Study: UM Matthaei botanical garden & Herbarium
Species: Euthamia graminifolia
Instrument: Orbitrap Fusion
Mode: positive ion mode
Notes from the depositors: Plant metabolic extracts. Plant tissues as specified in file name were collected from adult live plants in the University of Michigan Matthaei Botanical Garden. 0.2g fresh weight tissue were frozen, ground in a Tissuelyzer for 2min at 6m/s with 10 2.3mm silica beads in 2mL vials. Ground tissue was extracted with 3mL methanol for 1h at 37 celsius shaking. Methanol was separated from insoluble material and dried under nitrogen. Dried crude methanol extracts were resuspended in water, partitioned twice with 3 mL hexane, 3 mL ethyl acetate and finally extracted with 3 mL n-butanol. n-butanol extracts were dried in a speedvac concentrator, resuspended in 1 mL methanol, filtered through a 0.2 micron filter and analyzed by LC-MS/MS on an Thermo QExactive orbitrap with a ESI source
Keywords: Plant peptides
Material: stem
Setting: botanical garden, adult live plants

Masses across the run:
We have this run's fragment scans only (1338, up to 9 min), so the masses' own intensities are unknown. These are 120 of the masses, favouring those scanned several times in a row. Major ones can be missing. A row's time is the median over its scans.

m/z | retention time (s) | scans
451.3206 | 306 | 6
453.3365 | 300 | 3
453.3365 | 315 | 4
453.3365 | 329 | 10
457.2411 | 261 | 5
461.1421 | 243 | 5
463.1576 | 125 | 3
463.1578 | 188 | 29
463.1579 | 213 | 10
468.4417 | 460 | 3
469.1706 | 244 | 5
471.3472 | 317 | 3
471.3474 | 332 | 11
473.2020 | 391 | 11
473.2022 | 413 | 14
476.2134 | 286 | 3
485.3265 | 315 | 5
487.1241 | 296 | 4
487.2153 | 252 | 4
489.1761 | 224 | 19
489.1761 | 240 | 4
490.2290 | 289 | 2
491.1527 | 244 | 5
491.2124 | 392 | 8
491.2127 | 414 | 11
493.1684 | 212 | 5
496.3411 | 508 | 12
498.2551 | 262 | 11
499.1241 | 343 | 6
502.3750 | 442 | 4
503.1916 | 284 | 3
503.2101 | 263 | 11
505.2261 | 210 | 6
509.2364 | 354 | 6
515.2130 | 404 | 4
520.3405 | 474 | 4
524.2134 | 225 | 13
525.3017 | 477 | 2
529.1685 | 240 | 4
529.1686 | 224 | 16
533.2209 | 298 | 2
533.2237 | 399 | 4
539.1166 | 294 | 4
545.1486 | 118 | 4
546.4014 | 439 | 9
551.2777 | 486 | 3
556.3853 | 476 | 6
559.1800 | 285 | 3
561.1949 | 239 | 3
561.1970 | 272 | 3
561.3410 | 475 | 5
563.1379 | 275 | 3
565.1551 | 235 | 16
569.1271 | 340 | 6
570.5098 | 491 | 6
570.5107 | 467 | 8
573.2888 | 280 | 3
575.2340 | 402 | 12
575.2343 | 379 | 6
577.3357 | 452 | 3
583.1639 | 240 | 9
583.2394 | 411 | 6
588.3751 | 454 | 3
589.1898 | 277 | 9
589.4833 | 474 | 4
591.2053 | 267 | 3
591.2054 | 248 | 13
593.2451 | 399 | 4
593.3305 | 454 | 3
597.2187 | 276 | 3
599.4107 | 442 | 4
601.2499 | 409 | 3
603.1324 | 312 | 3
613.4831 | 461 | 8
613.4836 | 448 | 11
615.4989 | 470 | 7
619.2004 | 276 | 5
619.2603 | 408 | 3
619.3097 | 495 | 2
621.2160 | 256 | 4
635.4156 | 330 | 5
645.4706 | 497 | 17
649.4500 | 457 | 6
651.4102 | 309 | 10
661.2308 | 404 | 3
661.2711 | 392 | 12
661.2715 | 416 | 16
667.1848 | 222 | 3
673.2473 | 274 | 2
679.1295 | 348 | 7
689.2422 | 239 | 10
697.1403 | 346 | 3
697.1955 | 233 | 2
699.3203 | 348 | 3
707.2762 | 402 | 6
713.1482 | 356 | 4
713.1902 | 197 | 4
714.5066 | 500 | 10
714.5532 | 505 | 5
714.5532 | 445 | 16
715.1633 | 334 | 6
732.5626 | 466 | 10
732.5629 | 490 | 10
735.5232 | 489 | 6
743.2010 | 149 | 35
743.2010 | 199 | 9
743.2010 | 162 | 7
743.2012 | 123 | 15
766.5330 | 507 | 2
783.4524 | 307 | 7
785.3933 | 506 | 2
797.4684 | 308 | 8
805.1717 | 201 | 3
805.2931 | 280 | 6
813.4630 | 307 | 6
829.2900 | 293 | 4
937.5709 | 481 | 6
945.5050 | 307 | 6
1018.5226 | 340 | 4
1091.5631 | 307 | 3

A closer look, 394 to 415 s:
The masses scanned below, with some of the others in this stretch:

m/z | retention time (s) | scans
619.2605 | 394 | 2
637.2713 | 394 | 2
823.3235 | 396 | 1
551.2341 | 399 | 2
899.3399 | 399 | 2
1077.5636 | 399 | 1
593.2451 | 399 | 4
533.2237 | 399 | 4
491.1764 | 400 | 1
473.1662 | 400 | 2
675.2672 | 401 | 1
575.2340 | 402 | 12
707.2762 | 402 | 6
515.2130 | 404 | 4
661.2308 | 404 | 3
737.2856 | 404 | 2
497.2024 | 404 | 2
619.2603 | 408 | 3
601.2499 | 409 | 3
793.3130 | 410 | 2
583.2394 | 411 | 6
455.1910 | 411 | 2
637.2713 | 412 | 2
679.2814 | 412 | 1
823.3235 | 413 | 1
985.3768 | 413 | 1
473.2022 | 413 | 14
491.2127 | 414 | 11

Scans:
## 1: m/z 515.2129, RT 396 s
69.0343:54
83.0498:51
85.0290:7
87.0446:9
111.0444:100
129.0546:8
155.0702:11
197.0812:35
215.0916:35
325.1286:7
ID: Tentative composition C24H35O12+.
Peaks:
  m/z 325.1286 C16H21O7+
  m/z 215.0916 C10H15O5+
  m/z 197.0812 C10H13O4+
  m/z 155.0702 C8H11O3+
  m/z 129.0546 C6H9O3+
  m/z 111.0444 C6H7O2+
  m/z 87.0446 C4H7O2+
  m/z 85.0290 C4H5O2+
  m/z 83.0498 C5H7O+
  m/z 69.0343 C4H5O+

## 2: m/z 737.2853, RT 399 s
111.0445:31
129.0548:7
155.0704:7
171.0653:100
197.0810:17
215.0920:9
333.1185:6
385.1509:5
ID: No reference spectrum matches. Formula candidates: C37H45N4O10S+, score 0.13. Small ions: 171.0653 C8H11O4+, 155.0704 C8H11O3+, 129.0548 C6H9O3+, 111.0445 C6H7O2+.

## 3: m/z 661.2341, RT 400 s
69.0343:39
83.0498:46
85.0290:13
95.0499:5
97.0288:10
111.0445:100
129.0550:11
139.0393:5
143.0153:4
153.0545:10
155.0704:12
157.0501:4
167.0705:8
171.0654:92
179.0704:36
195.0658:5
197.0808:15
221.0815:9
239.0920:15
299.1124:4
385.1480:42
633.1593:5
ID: Tentative composition C29H41O17+. Another ion of the same compound would help confirm this.
Peaks:
  m/z 299.1124 C14H19O7+
  m/z 239.0920 C12H15O5+
  m/z 221.0815 C12H13O4+
  m/z 197.0808 C10H13O4+
  m/z 195.0658 C10H11O4+
  m/z 179.0704 C10H11O3+
  m/z 171.0654 C8H11O4+
  m/z 167.0705 C9H11O3+
  m/z 157.0501 C7H9O4+
  m/z 155.0704 C8H11O3+
  m/z 153.0545 C8H9O3+
  m/z 139.0393 C7H7O3+
  m/z 129.0550 C6H9O3+
  m/z 111.0445 C6H7O2+
  m/z 97.0288 C5H5O2+
  m/z 95.0499 C6H7O+
  m/z 85.0290 C4H5O2+
  m/z 83.0498 C5H7O+
  m/z 69.0343 C4H5O+

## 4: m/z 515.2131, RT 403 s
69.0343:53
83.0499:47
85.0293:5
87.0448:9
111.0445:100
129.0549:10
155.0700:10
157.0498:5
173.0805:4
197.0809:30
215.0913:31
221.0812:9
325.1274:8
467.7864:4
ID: Tentative composition C24H35O12+.
Peaks:
  m/z 221.0812 C12H13O4+
  m/z 215.0913 C10H15O5+
  m/z 197.0809 C10H13O4+
  m/z 173.0805 C8H13O4+
  m/z 157.0498 C7H9O4+
  m/z 155.0700 C8H11O3+
  m/z 129.0549 C6H9O3+
  m/z 111.0445 C6H7O2+
  m/z 87.0448 C4H7O2+
  m/z 85.0293 C4H5O2+
  m/z 83.0499 C5H7O+
  m/z 69.0343 C4H5O+

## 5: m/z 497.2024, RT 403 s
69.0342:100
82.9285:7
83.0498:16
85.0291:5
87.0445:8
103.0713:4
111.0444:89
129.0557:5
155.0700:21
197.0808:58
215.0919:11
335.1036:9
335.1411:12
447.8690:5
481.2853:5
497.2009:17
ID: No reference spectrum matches. No confident formula. Small ions: 111.0444 C6H7O2+, 87.0445 C4H7O2+, 83.0498 C5H7O+.

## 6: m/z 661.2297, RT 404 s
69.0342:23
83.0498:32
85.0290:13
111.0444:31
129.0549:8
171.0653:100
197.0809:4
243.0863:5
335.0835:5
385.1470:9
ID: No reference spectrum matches. No confident formula. Small ions: 171.0653 C8H11O4+, 129.0549 C6H9O3+, 111.0444 C6H7O2+, 85.0290 C4H5O2+, 83.0498 C5H7O+.

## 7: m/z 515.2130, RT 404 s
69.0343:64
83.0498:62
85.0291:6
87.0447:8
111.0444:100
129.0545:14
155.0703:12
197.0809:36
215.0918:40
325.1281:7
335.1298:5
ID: Tentative composition C24H35O12+.
Peaks:
  m/z 325.1281 C16H21O7+
  m/z 215.0918 C10H15O5+
  m/z 197.0809 C10H13O4+
  m/z 155.0703 C8H11O3+
  m/z 129.0545 C6H9O3+
  m/z 111.0444 C6H7O2+
  m/z 87.0447 C4H7O2+
  m/z 85.0291 C4H5O2+
  m/z 83.0498 C5H7O+
  m/z 69.0343 C4H5O+

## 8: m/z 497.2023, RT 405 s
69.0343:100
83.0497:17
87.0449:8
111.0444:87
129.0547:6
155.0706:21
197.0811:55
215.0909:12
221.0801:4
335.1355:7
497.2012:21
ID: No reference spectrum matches. No confident formula. Small ions: 155.0706 C8H11O3+, 129.0547 C6H9O3+, 111.0444 C6H7O2+, 83.0497 C5H7O+.

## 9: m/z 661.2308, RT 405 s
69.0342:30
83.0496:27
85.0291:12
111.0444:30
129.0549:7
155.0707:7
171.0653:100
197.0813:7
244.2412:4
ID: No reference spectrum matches. Formula candidates: C27H42NaO17+, score 0.19. Small ions: 171.0653 C8H11O4+, 155.0707 C8H11O3+, 129.0549 C6H9O3+, 111.0444 C6H7O2+, 85.0291 C4H5O2+, 83.0496 C5H7O+.

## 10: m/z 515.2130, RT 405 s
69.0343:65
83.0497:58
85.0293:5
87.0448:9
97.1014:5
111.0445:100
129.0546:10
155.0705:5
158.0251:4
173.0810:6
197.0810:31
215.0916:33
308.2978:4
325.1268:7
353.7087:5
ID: Tentative composition C24H35O12+.
Peaks:
  m/z 215.0916 C10H15O5+
  m/z 197.0810 C10H13O4+
  m/z 173.0810 C8H13O4+
  m/z 155.0705 C8H11O3+
  m/z 129.0546 C6H9O3+
  m/z 111.0445 C6H7O2+
  m/z 97.1014 C7H13+
  m/z 87.0448 C4H7O2+
  m/z 85.0293 C4H5O2+
  m/z 83.0497 C5H7O+
  m/z 69.0343 C4H5O+

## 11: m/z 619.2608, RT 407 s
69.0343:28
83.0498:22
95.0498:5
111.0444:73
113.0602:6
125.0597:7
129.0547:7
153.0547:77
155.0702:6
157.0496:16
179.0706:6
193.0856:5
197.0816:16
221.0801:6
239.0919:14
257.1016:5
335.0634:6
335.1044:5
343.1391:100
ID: Tentative composition C28H43O15+.
Peaks:
  m/z 343.1391 C16H23O8+
  m/z 257.1016 C12H17O6+
  m/z 239.0919 C12H15O5+
  m/z 197.0816 C10H13O4+
  m/z 193.0856 C11H13O3+
  m/z 179.0706 C10H11O3+
  m/z 157.0496 C7H9O4+
  m/z 155.0702 C8H11O3+
  m/z 153.0547 C8H9O3+
  m/z 129.0547 C6H9O3+
  m/z 125.0597 C7H9O2+
  m/z 113.0602 C6H9O2+
  m/z 111.0444 C6H7O2+
  m/z 95.0498 C6H7O+
  m/z 83.0498 C5H7O+
  m/z 69.0343 C4H5O+

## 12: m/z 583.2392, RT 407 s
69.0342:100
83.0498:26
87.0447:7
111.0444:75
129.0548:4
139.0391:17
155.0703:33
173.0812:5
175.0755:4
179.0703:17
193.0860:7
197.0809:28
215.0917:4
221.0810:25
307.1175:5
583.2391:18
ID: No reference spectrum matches. No confident formula. Small ions: 155.0703 C8H11O3+, 139.0391 C7H7O3+, 111.0444 C6H7O2+, 83.0498 C5H7O+.

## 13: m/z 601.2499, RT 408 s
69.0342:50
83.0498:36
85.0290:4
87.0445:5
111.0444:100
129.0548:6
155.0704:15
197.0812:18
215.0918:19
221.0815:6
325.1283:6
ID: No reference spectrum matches. No confident formula. Small ions: 155.0704 C8H11O3+, 129.0548 C6H9O3+, 111.0444 C6H7O2+, 87.0445 C4H7O2+, 83.0498 C5H7O+.

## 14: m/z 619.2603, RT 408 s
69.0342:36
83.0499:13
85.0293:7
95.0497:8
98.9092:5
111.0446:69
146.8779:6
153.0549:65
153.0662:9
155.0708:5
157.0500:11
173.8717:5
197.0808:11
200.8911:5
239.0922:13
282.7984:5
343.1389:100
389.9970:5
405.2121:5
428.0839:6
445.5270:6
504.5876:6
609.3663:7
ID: Tentative composition C28H43O15+.
Peaks:
  m/z 405.2121 C19H33O9+
  m/z 343.1389 C16H23O8+
  m/z 239.0922 C12H15O5+
  m/z 197.0808 C10H13O4+
  m/z 157.0500 C7H9O4+
  m/z 155.0708 C8H11O3+
  m/z 153.0549 C8H9O3+
  m/z 111.0446 C6H7O2+
  m/z 95.0497 C6H7O+
  m/z 85.0293 C4H5O2+
  m/z 83.0499 C5H7O+
  m/z 69.0342 C4H5O+

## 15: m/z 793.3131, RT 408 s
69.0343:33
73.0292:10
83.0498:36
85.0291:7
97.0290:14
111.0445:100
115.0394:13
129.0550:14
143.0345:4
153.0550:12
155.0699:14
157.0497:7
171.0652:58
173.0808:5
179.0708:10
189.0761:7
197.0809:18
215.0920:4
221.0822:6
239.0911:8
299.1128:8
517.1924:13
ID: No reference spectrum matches. No confident formula. Small ions: 157.0497 C7H9O4+, 153.0550 C8H9O3+, 129.0550 C6H9O3+, 115.0394 C5H7O3+, 111.0445 C6H7O2+, 97.0290 C5H5O2+, 83.0498 C5H7O+.

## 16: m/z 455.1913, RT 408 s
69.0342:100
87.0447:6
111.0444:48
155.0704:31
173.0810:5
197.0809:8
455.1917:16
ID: Tentative composition C22H31O10+. Another ion of the same compound would help confirm this.
Peaks:
  m/z 455.1917 precursor
  m/z 197.0809 C10H13O4+
  m/z 173.0810 C8H13O4+
  m/z 155.0704 C8H11O3+
  m/z 111.0444 C6H7O2+
  m/z 87.0447 C4H7O2+
  m/z 69.0342 C4H5O+

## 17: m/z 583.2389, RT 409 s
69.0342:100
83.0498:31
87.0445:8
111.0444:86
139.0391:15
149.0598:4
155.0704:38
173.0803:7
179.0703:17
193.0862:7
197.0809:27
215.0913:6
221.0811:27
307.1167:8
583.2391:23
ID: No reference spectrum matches. No confident formula. Small ions: 155.0704 C8H11O3+, 139.0391 C7H7O3+, 111.0444 C6H7O2+, 87.0445 C4H7O2+, 83.0498 C5H7O+.

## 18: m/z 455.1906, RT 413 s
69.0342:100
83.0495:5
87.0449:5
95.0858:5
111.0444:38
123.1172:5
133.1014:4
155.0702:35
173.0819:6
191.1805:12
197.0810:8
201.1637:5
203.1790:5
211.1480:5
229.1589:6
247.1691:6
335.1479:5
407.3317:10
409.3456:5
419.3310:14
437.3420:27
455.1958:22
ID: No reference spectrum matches. No confident formula. Small ions: 155.0702 C8H11O3+, 111.0444 C6H7O2+, 83.0495 C5H7O+.

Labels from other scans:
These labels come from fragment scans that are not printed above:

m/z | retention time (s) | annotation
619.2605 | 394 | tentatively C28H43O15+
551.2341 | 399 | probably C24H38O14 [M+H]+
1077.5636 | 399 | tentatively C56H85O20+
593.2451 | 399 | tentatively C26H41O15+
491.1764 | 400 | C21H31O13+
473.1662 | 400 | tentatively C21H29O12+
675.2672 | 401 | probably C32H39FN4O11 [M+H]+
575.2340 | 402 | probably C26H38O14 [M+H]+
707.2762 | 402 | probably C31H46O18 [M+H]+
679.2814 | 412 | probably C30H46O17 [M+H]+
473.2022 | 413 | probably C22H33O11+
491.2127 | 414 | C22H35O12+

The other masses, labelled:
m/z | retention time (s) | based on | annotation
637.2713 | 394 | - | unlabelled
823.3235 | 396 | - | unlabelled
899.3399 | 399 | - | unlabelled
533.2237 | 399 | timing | probably [M+H-H2O]+ of the molecule that gives 551.2341 (C24H38O14)
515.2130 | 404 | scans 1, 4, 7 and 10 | tentatively C24H35O12+
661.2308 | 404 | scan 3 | tentatively C29H41O17+
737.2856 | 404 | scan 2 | unlabelled
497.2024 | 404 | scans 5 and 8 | unlabelled
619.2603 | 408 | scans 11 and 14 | tentatively C28H43O15+
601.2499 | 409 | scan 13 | unlabelled
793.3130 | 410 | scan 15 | unlabelled
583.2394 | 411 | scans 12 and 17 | unlabelled
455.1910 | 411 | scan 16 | tentatively C22H31O10+
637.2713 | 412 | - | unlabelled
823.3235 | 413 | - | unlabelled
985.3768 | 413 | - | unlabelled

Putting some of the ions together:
- At 399 s, 2 masses probably come from one molecule, C24H38O14: 551.2341 [M+H]+ and 533.2237 [M+H-H2O]+.